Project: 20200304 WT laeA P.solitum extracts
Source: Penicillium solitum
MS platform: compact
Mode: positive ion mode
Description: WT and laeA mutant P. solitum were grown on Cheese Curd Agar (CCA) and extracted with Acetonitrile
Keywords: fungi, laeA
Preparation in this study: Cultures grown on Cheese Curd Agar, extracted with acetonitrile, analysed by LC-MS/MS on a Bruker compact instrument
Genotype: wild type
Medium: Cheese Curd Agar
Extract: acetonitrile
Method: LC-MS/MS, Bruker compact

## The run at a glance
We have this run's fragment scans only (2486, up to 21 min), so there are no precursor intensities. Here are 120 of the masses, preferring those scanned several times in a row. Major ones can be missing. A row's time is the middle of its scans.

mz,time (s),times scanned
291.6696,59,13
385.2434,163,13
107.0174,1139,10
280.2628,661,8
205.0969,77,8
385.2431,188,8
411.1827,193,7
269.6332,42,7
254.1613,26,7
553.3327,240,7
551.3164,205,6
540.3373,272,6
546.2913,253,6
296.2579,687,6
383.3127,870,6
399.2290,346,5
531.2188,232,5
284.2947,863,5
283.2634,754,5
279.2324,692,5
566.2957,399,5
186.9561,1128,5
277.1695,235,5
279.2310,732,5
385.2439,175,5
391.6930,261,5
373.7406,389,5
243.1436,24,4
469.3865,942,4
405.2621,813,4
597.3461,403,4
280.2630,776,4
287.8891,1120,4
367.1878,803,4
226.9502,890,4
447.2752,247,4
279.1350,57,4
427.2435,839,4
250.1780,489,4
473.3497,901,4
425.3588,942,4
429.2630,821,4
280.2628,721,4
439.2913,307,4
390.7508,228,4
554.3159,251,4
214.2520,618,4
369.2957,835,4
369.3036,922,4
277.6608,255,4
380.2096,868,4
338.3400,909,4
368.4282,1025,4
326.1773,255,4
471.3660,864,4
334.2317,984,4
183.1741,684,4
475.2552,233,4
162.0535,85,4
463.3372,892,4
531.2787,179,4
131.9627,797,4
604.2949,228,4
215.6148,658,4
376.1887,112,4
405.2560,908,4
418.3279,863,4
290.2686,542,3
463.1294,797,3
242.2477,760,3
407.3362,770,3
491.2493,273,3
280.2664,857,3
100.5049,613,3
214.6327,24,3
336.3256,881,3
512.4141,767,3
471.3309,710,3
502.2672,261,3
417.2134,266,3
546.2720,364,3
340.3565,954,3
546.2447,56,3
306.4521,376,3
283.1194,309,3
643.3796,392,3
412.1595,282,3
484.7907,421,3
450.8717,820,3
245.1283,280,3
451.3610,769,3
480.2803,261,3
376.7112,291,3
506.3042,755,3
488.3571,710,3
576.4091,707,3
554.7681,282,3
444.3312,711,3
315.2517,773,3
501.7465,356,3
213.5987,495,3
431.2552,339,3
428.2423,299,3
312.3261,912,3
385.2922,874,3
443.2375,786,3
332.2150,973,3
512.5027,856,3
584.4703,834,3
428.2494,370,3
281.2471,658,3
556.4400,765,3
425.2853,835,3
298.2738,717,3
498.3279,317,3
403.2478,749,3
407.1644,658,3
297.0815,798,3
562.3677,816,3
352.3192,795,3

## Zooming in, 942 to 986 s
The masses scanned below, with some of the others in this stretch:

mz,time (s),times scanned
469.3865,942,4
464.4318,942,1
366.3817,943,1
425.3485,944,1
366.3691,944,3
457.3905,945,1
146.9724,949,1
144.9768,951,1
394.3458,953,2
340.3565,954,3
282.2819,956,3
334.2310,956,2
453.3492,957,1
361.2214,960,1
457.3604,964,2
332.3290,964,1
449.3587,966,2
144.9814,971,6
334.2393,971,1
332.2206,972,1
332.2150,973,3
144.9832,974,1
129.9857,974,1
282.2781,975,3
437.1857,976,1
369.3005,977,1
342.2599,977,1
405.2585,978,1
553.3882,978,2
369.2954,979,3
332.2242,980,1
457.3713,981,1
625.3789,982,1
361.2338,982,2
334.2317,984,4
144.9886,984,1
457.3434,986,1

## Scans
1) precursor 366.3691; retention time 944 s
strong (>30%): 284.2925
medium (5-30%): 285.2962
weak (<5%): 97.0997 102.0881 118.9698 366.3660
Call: Ion C24H48NO+, likely [M+H]+ of C24H47NO; structure open. This scan alone may not settle the call. Estimated probability 0.79.
Candidates for C24H47NO [M+H]+, with the chance of each:
  N-cyclohexyloctadecanamide, CCCCCCCCCCCCCCCCCC(=O)NC1CCCCC1 23%
  not listed 77%
Peaks:
  97.0997 = C7H13+
  284.2925 = C18H38NO+ (C6H10 lost)

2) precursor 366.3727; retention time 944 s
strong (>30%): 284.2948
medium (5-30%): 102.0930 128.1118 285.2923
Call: Ion C24H48NO+, likely [M+H]+ of C24H47NO; structure open. This scan alone may not settle the call. Estimated probability 0.84.
Candidates for C24H47NO [M+H]+, with the chance of each:
  N-cyclohexyloctadecanamide, CCCCCCCCCCCCCCCCCC(=O)NC1CCCCC1 23%
  not listed 77%
Peaks:
  102.0930 = C5H12NO+
  284.2948 = C18H38NO+ (C6H10 lost)

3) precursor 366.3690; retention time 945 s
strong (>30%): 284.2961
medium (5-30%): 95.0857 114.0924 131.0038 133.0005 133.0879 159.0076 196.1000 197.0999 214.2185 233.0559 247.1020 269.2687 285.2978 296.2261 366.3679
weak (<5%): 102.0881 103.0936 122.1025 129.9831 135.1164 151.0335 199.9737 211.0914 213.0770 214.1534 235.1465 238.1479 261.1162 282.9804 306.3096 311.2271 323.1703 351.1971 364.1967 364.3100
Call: [M+H]+ of C24H47NO; probably N-cyclohexyloctadecanamide, CCCCCCCCCCCCCCCCCC(=O)NC1CCCCC1 or a near isomer. This scan alone may not settle the call. Estimated probability 0.73.
Peaks:
  95.0857 = C7H11+
  114.0924 = C6H12NO+
  135.1164 = C10H15+
  214.2185 = C13H28NO+ (C11H20 lost)
  284.2961 = C18H38NO+ (C6H10 lost)

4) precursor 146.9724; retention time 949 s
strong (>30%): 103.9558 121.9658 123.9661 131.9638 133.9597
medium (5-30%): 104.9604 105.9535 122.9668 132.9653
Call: Likely inorganic or metal-containing ion. Estimated probability 0.80.

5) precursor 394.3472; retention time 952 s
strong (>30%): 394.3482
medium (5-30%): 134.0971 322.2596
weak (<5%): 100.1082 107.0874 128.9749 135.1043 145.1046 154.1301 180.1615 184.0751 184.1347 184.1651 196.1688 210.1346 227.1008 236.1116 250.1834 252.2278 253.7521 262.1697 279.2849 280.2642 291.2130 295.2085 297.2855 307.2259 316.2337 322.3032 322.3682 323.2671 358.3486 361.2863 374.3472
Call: Likely DODPA, CC(C)(C)CC(C)(C)c1ccc(Nc2ccc(C(C)(C)CC(C)(C)C)cc2)cc1 (C28H43N, [M+H]+).

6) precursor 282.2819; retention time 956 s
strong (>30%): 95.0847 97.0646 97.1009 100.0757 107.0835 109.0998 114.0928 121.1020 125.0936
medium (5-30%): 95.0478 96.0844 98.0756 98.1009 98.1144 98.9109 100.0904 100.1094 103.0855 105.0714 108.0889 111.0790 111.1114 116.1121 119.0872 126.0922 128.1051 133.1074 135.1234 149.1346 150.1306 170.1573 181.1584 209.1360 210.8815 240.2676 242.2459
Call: Ion formula probably C18H36NO+. Estimated probability 0.57.
Peaks:
  95.0478 = C6H7O+
  95.0847 = C7H11+ (C11H25NO lost)
  97.0646 = C6H9O+ (C12H27N lost)
  97.1009 = C7H13+ (C11H23NO lost)
  100.0757 = C5H10NO+ (C13H26 lost)
  105.0714 = C8H9+
  109.0998 = C8H13+ (C10H23NO lost)
  111.0790 = C7H11O+ (C11H25N lost)
  114.0928 = C6H12NO+ (C12H24 lost)
  119.0872 = C9H11+
  121.1020 = C9H13+
  126.0922 = C7H12NO+ (C11H24 lost)
  181.1584 = C12H21O+ (C6H15N lost)
  240.2676 = C16H34N+ (C2H2O lost)
  242.2459 = C15H32NO+ (C3H4 lost)

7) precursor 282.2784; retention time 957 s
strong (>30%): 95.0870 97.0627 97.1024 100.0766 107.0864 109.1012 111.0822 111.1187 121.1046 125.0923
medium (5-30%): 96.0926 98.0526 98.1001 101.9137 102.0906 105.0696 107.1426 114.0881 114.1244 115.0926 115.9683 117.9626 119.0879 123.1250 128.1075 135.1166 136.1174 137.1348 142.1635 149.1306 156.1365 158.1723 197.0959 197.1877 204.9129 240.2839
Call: Ion C18H36NO+, likely [M+H]+ of C18H35NO; structure open. Estimated probability 0.70.
Peaks:
  95.0870 = C7H11+ (C11H25NO lost)
  97.1024 = C7H13+ (C11H23NO lost)
  100.0766 = C5H10NO+ (C13H26 lost)
  102.0906 = C5H12NO+ (C13H24 lost)
  105.0696 = C8H9+
  107.0864 = C8H11+
  109.1012 = C8H13+ (C10H23NO lost)
  111.0822 = C7H11O+ (C11H25N lost)
  111.1187 = C8H15+ (C10H21NO lost)
  128.1075 = C7H14NO+ (C11H22 lost)
  135.1166 = C10H15+
  149.1306 = C11H17+
  156.1365 = C9H18NO+ (C9H18 lost)

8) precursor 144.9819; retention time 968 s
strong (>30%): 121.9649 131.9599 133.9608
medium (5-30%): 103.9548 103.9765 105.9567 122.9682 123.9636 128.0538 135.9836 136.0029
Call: Likely inorganic or metal-containing ion. Estimated probability 0.80.

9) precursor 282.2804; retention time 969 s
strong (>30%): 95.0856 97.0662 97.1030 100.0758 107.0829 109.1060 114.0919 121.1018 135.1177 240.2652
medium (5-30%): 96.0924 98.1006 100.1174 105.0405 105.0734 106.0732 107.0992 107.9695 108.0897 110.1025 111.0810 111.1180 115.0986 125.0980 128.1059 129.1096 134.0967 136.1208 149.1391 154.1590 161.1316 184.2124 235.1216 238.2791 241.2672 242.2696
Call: Ion C18H36NO+, likely [M+H]+ of C18H35NO; structure open. Estimated probability 0.70.
Peaks:
  95.0856 = C7H11+ (C11H25NO lost)
  97.0662 = C6H9O+ (C12H27N lost)
  97.1030 = C7H13+ (C11H23NO lost)
  100.0758 = C5H10NO+ (C13H26 lost)
  111.0810 = C7H11O+ (C11H25N lost)
  111.1180 = C8H15+ (C10H21NO lost)
  114.0919 = C6H12NO+ (C12H24 lost)
  121.1018 = C9H13+
  125.0980 = C8H13O+ (C10H23N lost)
  128.1059 = C7H14NO+ (C11H22 lost)
  135.1177 = C10H15+
  154.1590 = C10H20N+ (C8H16O lost)

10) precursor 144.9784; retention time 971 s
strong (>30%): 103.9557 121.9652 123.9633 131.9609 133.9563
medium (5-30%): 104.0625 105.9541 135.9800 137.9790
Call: Likely inorganic or metal-containing ion. Estimated probability 0.80.

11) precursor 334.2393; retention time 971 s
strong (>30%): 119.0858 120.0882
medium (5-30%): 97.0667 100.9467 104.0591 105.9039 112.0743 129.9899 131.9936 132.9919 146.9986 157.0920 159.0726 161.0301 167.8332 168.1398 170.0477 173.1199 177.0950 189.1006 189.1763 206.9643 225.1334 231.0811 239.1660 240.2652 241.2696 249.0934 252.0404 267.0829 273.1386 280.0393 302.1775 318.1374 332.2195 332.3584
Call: Ion formula probably C20H32NO3+.

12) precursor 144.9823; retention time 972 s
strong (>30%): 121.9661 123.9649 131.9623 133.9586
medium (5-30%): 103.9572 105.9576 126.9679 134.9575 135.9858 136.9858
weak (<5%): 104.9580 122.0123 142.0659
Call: Likely inorganic or metal-containing ion. Estimated probability 0.80.

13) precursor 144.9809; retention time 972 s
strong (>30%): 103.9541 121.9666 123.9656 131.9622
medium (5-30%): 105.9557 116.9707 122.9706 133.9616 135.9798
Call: Likely inorganic or metal-containing ion. Estimated probability 0.80.

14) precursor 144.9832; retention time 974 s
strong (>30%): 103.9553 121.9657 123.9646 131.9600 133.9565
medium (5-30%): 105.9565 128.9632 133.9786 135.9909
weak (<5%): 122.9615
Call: Likely inorganic or metal-containing ion. Estimated probability 0.80.

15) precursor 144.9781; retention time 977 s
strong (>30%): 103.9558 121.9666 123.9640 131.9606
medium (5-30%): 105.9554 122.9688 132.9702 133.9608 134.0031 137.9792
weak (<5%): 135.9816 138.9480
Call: Likely inorganic or metal-containing ion. Estimated probability 0.80.

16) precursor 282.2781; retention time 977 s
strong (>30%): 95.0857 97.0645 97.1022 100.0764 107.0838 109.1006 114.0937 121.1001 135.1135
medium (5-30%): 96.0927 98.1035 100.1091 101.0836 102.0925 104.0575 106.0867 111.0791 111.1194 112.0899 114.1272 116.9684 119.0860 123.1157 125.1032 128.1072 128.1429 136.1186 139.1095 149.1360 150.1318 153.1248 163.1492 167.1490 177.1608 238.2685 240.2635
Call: The ion is C18H36NO+. Estimated probability 1.00.
Peaks:
  95.0857 = C7H11+ (C11H25NO lost)
  97.0645 = C6H9O+ (C12H27N lost)
  97.1022 = C7H13+ (C11H23NO lost)
  100.0764 = C5H10NO+ (C13H26 lost)
  102.0925 = C5H12NO+ (C13H24 lost)
  107.0838 = C8H11+
  109.1006 = C8H13+ (C10H23NO lost)
  111.0791 = C7H11O+ (C11H25N lost)
  114.1272 = C7H16N+ (C11H20O lost)
  119.0860 = C9H11+
  121.1001 = C9H13+
  123.1157 = C9H15+ (C9H21NO lost)
  128.1072 = C7H14NO+ (C11H22 lost)
  128.1429 = C8H18N+ (C10H18O lost)

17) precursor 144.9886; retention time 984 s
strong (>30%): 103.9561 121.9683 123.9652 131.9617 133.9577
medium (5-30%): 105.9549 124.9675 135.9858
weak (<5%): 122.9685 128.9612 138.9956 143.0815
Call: Likely inorganic or metal-containing ion. Estimated probability 0.80.

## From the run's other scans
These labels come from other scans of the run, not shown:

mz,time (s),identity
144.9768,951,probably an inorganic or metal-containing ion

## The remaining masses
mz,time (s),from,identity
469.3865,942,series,"likely a PEG-type polymer or detergent, in a series with steps of C2H4O"
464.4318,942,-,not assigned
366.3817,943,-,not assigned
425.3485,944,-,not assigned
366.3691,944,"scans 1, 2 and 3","likely N-cyclohexyloctadecanamide or an isomer, C24H47NO [M+H]+, usually a lab contaminant"
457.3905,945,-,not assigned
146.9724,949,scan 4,probably an inorganic or metal-containing ion
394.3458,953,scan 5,"likely DODPA, C28H43N [M+H]+, usually a lab contaminant"
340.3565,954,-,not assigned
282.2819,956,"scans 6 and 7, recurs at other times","probably C18H35NO [M+H]+ (perhaps background, or a peak's tail)"
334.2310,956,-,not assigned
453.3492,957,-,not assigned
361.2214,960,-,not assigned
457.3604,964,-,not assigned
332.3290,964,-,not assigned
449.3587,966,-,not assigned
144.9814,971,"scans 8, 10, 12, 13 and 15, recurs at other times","probably an inorganic or metal-containing ion (perhaps background, or a peak's tail)"
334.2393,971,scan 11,tentatively C20H32NO3+
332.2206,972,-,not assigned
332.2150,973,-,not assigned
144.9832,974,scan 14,probably an inorganic or metal-containing ion
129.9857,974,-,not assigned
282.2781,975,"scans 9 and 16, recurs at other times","probably C18H35NO [M+H]+ (perhaps background, or a peak's tail)"
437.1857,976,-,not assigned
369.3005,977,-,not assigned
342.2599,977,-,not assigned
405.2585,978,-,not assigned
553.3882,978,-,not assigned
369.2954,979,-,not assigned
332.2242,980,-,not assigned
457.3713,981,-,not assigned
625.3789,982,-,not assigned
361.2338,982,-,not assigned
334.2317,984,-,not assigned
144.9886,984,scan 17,probably an inorganic or metal-containing ion
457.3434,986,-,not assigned